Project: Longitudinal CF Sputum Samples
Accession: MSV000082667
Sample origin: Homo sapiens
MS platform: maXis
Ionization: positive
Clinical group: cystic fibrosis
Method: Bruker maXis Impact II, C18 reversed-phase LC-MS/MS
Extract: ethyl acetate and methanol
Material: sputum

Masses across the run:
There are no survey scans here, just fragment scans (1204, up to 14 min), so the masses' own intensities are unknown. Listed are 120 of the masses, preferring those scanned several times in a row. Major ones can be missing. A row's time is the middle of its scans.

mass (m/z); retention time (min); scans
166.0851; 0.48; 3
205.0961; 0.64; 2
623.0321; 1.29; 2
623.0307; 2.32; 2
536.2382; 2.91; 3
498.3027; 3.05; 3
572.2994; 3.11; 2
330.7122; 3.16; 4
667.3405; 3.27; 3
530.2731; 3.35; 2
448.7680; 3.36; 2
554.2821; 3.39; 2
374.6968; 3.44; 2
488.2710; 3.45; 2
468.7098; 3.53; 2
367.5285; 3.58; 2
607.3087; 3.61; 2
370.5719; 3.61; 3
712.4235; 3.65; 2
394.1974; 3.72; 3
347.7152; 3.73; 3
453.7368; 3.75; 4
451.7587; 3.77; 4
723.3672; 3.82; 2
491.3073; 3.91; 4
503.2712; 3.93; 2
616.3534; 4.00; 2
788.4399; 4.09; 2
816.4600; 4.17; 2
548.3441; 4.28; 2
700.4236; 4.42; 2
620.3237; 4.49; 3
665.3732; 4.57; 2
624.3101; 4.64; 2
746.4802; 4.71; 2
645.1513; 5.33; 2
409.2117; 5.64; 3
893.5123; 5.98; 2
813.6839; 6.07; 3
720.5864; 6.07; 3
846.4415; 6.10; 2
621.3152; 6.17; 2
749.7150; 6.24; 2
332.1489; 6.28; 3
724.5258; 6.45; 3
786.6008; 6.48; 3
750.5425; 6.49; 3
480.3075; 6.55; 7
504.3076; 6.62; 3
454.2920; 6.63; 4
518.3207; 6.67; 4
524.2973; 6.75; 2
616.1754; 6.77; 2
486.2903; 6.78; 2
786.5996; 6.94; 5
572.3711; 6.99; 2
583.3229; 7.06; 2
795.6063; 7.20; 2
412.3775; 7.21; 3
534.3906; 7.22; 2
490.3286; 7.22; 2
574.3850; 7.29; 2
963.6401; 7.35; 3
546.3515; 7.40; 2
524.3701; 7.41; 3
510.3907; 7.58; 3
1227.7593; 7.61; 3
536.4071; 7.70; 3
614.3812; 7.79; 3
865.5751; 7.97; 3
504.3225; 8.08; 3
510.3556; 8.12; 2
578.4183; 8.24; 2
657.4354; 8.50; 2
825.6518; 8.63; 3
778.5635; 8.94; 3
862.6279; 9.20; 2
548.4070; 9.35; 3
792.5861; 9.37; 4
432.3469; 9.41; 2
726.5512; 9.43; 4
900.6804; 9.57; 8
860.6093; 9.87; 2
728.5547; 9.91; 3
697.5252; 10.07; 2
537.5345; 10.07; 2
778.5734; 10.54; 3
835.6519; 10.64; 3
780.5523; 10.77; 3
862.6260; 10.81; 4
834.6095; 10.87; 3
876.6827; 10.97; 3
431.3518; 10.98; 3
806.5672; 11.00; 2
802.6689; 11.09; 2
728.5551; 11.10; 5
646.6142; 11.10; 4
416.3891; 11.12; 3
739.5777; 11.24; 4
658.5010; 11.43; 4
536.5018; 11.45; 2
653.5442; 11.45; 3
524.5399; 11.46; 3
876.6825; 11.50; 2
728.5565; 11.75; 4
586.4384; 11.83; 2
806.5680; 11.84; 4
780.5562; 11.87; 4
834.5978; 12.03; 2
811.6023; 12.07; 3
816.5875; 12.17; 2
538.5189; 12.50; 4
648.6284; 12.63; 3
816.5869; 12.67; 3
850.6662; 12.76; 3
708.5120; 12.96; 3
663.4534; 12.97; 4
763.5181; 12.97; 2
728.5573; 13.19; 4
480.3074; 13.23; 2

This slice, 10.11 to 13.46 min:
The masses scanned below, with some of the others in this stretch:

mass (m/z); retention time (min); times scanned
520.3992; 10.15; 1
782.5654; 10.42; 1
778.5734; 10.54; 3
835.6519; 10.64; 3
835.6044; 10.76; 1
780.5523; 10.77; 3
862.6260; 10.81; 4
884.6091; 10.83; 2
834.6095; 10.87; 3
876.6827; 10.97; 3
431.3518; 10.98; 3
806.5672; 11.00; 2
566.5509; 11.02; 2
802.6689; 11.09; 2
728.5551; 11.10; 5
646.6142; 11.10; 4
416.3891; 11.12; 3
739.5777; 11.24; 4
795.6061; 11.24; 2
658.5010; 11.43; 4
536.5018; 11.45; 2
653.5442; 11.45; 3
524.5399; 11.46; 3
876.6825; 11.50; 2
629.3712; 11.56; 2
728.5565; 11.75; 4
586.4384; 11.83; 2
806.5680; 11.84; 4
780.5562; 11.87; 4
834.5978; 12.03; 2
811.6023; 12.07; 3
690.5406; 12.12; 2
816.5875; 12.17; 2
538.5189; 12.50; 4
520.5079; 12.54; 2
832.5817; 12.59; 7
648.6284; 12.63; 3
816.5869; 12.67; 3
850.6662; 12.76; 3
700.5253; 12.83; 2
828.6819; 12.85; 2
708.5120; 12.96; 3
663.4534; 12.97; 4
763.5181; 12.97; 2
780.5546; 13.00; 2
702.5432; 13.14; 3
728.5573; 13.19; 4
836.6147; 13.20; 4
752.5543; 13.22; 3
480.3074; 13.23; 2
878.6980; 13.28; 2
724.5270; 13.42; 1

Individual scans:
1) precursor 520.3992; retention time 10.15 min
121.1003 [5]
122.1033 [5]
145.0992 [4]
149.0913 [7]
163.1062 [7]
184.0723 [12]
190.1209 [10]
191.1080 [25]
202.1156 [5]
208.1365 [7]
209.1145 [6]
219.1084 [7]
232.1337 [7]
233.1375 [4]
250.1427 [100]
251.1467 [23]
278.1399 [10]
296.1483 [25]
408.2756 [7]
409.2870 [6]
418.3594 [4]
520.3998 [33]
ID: Fragments with one fitting formula: 163.1062 C6H15N2O3+, 149.0913 C5H13N2O3+, 121.1003 C9H13+. Formula candidates: C31H54NO5+, score 0.45.

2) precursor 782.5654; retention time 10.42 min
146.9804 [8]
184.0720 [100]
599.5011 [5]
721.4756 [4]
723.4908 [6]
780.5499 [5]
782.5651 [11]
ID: Tentative composition C44H81NO8P+.
Assigned peaks: 782.5651 C44H81NO8P+ (precursor); 723.4908 C41H72O8P+ (loss of C3H9N); 599.5011 C39H67O4+

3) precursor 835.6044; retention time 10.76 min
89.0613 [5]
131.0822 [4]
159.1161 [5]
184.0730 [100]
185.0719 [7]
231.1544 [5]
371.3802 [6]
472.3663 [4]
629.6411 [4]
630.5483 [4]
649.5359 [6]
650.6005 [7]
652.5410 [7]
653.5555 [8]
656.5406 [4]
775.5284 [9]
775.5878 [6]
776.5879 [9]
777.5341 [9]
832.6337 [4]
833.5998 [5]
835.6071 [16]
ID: Probably PC 40:6, C48H84NO8P, as [M+H]+. The selected precursor is its M+1 isotope peak.

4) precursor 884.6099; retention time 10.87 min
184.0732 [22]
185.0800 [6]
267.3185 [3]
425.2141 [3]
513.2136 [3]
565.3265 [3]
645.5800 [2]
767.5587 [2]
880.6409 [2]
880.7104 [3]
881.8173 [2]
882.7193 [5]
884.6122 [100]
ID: Tentative composition C50H88NNaO8P+. This ion alone may not settle the call.

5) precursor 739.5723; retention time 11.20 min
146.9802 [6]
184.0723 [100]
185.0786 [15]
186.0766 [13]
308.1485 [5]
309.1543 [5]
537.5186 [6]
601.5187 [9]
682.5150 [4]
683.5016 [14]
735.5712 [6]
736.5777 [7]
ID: Probably SM 37:4;O2, C42H79N2O6P, as [M+H]+.
Assigned peaks: 537.5186 C35H69O3+; 309.1543 C12H26N2O5P+

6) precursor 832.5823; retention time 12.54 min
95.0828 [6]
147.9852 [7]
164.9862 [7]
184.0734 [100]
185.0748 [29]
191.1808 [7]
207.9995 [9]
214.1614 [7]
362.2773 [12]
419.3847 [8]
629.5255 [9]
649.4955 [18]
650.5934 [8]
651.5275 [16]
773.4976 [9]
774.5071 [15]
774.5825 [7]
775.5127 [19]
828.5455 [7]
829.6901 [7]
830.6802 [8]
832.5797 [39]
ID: [M+H]+ of PC 40:7, C48H82NO8P.
Assigned peaks: 832.5797 C48H83NO8P+ (precursor); 651.5275 C36H76O7P+; 649.4955 C46H65O2+; 629.5255 C44H69O2+; 419.3847 C28H51O2+; 207.9995 C5H7NO6P+

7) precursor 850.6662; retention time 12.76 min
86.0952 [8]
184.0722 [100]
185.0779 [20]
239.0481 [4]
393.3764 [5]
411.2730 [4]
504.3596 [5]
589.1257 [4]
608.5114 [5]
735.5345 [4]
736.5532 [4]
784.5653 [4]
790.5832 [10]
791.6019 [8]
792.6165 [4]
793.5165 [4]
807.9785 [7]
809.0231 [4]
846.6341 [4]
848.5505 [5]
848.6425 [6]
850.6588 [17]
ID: [M+H]+ of PC O-42:5, C50H92NO7P (rule-based lipid annotation).
Assigned peaks: 850.6588 C50H93NO7P+ (precursor); 608.5114 C37H71NO3P+; 86.0952 C5H12N+

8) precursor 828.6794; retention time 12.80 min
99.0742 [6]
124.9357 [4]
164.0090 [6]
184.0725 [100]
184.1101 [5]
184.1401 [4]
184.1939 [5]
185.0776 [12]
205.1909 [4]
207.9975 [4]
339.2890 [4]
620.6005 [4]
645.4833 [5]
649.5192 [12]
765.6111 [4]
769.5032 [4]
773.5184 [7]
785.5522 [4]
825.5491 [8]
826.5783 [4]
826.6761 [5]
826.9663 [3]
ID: Level 3: PC O-40:2 | C48H94NO7P | [M+H]+. Only the total of carbons and double bonds is known.
Assigned peaks: 184.1101 C13H14N+; 164.0090 C4H7NO4P+

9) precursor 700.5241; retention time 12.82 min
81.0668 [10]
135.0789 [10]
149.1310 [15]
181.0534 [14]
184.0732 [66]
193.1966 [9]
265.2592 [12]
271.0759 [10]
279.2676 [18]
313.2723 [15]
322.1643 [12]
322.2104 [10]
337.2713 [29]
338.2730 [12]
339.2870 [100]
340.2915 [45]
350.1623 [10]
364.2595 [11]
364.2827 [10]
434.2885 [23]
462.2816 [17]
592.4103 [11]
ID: Tentative composition C39H75NO7P+.

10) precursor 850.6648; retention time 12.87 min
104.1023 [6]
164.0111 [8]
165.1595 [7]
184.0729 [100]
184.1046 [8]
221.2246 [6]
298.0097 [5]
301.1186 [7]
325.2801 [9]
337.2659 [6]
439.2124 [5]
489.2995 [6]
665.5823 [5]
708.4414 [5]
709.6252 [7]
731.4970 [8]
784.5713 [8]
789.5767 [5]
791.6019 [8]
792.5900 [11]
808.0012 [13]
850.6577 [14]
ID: Level 3: PC O-42:5 | C50H92NO7P | [M+H]+.
Assigned peaks: 850.6577 C50H93NO7P+ (precursor); 665.5823 C45H77O3+; 301.1186 C14H22O5P+; 221.2246 C16H29+

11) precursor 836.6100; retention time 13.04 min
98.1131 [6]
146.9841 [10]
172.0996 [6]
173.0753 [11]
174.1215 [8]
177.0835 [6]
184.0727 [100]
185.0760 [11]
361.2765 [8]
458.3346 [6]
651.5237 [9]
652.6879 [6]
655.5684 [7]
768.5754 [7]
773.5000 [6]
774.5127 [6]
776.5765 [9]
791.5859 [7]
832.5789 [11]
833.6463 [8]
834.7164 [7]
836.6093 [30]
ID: Ion formula C46H88NNaO8P+; adduct and structure open. Likely class: Glycerophospholipids. This ion alone may not settle the call.
Assigned peaks: 836.6093 C46H88NNaO8P+ (precursor); 791.5859 C45H85NaO7P+ (loss of CH3NO); 146.9841 C4H4O4P+

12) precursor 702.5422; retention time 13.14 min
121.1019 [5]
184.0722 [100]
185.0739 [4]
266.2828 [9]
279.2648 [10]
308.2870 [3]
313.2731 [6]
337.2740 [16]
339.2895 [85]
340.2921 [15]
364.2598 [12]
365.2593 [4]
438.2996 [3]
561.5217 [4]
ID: Ion formula C39H77NO7P+; adduct and structure open. Likely class: Glycerophospholipids.
Assigned peaks: 561.5217 C37H69O3+; 339.2895 C24H37N+•; 337.2740 C24H35N+•; 266.2828 C18H36N+

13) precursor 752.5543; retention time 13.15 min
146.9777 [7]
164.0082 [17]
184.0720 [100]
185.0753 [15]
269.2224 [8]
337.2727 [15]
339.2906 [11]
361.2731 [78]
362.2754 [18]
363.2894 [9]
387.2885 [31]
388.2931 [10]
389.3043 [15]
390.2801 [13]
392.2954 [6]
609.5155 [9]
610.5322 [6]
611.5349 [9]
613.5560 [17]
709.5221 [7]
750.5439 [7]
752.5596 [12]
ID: Ion formula C43H79NO7P+; adduct and structure open. Likely class: Glycerophospholipids.
Assigned peaks: 752.5596 C43H79NO7P+ (precursor); 611.5349 C41H71O3+; 609.5155 C34H74O6P+; 389.3043 C28H39N+•; 387.2885 C28H37N+•; 361.2731 C26H35N+•; 339.2906 C24H37N+•

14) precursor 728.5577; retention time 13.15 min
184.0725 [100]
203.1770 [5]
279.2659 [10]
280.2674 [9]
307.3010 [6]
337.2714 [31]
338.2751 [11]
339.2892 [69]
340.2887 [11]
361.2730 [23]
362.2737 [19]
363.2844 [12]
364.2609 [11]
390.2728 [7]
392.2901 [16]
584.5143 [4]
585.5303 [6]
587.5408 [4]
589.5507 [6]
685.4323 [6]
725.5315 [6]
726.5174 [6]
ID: C41H79NO7P+; most likely C41H78NO7P as [M+H]+. No structure assigned. Likely class: Glycerophospholipids.
Assigned peaks: 589.5507 C39H73O3+; 584.5143 C35H71NO3P+; 392.2901 C20H43NO4P+; 390.2728 C20H41NO4P+; 364.2609 C25H34NO+; 361.2730 C26H35N+•; 339.2892 C24H37N+•; 337.2714 C21H37O3+; 279.2659 C19H35O+; 203.1770 C15H23+

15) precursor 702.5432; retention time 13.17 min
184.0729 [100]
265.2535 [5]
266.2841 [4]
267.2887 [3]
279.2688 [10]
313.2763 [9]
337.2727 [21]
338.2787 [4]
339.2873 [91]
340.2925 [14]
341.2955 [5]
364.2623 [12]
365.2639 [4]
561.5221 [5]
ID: Ion formula C39H77NO7P+; adduct and structure open. Likely class: Glycerophospholipids.
Assigned peaks: 561.5221 C37H69O3+; 364.2623 C25H34NO+; 339.2873 C21H39O3+

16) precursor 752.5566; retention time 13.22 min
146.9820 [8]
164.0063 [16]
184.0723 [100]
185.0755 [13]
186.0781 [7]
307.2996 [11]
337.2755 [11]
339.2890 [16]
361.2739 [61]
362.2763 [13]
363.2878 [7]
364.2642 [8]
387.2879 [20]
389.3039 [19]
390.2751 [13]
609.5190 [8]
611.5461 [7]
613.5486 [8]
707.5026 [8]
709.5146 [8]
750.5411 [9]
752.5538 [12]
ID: Ion formula C43H79NO7P+; adduct and structure open. Likely class: Glycerophospholipids.
Assigned peaks: 752.5538 C43H79NO7P+ (precursor); 387.2879 C25H39O3+; 363.2878 C23H39O3+; 361.2739 C26H35N+•; 339.2890 C24H37N+•

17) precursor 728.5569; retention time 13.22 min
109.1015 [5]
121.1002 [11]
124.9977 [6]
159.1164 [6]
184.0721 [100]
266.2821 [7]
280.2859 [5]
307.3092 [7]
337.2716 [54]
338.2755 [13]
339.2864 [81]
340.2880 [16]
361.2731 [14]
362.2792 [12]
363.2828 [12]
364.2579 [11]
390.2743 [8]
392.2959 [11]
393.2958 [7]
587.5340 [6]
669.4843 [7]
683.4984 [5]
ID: Ion formula C41H79NO7P+; adduct and structure open. Likely class: Glycerophospholipids.
Assigned peaks: 683.4984 C39H72O7P+ (loss of C2H7N); 587.5340 C39H71O3+; 393.2958 C24H41O4+; 390.2743 C20H41NO4P+; 364.2579 C18H39NO4P+; 362.2792 C19H41NO3P+; 361.2731 C26H35N+•; 339.2864 C21H39O3+; 337.2716 C21H37O3+; 266.2821 C18H36N+; 159.1164 C12H15+; 121.1002 C9H13+

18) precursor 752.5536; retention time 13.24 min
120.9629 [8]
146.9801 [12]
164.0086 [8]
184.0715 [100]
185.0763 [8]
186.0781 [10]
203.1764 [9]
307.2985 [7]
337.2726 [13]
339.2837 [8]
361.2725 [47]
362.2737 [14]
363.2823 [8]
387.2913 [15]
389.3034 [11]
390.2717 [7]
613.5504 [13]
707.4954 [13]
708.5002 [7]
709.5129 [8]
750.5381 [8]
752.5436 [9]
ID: Ion formula C43H79NO7P+; adduct and structure open. Likely class: Glycerophospholipids.
Assigned peaks: 709.5129 C41H74O7P+ (loss of C2H5N); 707.4954 C41H72O7P+ (loss of C2H7N); 613.5504 C41H73O3+; 389.3034 C25H41O3+; 361.2725 C23H37O3+; 337.2726 C21H37O3+; 307.2985 C21H39O+; 164.0086 C4H7NO4P+

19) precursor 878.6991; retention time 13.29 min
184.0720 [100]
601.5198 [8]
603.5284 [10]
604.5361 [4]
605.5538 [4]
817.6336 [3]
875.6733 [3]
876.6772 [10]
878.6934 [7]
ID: Level 3: PC O-44:5 | C52H96NO7P | [M+H]+. Only the total of carbons and double bonds is known.
Assigned peaks: 878.6934 C52H97NO7P+ (precursor); 603.5284 C39H71O4+

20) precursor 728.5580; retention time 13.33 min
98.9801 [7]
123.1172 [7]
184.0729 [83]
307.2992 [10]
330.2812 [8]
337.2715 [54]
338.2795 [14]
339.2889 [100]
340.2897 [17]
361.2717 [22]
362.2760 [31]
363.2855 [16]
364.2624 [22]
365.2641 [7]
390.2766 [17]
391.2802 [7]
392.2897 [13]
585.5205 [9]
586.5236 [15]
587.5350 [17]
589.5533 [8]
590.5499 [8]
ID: Ion formula C41H79NO7P+; adduct and structure open.
Assigned peaks: 589.5533 C39H73O3+; 587.5350 C39H71O3+; 585.5205 C39H69O3+; 392.2897 C20H43NO4P+; 390.2766 C27H36NO+; 363.2855 C23H39O3+; 361.2717 C23H37O3+; 339.2889 C24H37N+•; 338.2795 C17H41NO3P+; 337.2715 C21H37O3+

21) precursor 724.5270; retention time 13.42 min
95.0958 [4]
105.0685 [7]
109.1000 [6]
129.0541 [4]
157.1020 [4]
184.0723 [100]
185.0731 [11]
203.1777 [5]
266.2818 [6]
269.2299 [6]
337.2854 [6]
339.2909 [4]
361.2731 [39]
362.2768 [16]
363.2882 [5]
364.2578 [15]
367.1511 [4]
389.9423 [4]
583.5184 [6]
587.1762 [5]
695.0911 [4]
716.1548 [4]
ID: Ion formula C41H75NO7P+; adduct and structure open.
Assigned peaks: 583.5184 C36H72O3P+; 364.2578 C18H39NO4P+; 363.2882 C23H39O3+; 361.2731 C26H35N+•; 337.2854 C18H42O3P+; 266.2818 C18H36N+; 203.1777 C15H23+; 129.0541 C6H9O3+; 109.1000 C8H13+; 105.0685 C8H9+

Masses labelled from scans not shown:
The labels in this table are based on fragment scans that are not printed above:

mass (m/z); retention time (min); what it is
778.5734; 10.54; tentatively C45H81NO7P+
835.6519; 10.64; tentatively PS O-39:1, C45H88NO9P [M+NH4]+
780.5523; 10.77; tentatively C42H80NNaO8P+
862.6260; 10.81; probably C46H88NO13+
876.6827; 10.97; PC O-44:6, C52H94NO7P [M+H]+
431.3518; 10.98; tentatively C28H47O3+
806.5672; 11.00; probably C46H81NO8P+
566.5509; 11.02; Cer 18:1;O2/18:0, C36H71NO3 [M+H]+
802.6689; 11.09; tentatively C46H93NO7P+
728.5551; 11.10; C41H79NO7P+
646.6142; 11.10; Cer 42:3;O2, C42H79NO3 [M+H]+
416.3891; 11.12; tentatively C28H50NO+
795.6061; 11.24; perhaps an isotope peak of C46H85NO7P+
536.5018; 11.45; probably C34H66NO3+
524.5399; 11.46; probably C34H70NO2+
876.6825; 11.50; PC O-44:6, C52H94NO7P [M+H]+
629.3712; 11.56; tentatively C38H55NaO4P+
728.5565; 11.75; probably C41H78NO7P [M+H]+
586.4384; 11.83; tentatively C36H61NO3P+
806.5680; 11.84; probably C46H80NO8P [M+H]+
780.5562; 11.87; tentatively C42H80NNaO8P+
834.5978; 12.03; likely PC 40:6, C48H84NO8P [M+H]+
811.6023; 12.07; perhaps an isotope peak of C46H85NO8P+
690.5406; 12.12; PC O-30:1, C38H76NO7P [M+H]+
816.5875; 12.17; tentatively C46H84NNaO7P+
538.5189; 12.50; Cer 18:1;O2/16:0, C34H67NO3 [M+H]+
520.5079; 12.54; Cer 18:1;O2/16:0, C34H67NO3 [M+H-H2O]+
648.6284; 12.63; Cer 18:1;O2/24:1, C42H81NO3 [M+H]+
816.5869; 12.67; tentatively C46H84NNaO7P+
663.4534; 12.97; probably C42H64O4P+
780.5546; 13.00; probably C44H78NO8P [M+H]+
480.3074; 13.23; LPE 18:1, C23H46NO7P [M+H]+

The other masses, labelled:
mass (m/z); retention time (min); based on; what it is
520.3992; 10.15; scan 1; no label
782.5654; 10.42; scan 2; tentatively C44H81NO8P+
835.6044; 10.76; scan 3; perhaps an isotope peak of C48H85NO8P+
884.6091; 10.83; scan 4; tentatively C50H88NNaO8P+
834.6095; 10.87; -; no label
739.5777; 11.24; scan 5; likely SM 37:4;O2, C42H79N2O6P [M+H]+
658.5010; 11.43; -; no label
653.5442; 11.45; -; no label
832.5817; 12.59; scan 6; PC 40:7, C48H82NO8P [M+H]+
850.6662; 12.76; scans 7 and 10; PC O-42:5, C50H92NO7P [M+H]+
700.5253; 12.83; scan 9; tentatively C39H75NO7P+
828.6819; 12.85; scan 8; PC O-40:2, C48H94NO7P [M+H]+
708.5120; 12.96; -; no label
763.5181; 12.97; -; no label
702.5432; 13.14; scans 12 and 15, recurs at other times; C39H77NO7P+ (perhaps background, or a peak's tail)
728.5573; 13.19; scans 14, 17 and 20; probably C41H78NO7P [M+H]+
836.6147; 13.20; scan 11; probably C46H88NNaO8P+
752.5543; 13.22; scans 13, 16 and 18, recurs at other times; C43H79NO7P+ (perhaps background, or a peak's tail)
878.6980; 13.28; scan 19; PC O-44:5, C52H96NO7P [M+H]+
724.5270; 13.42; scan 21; C41H75NO7P+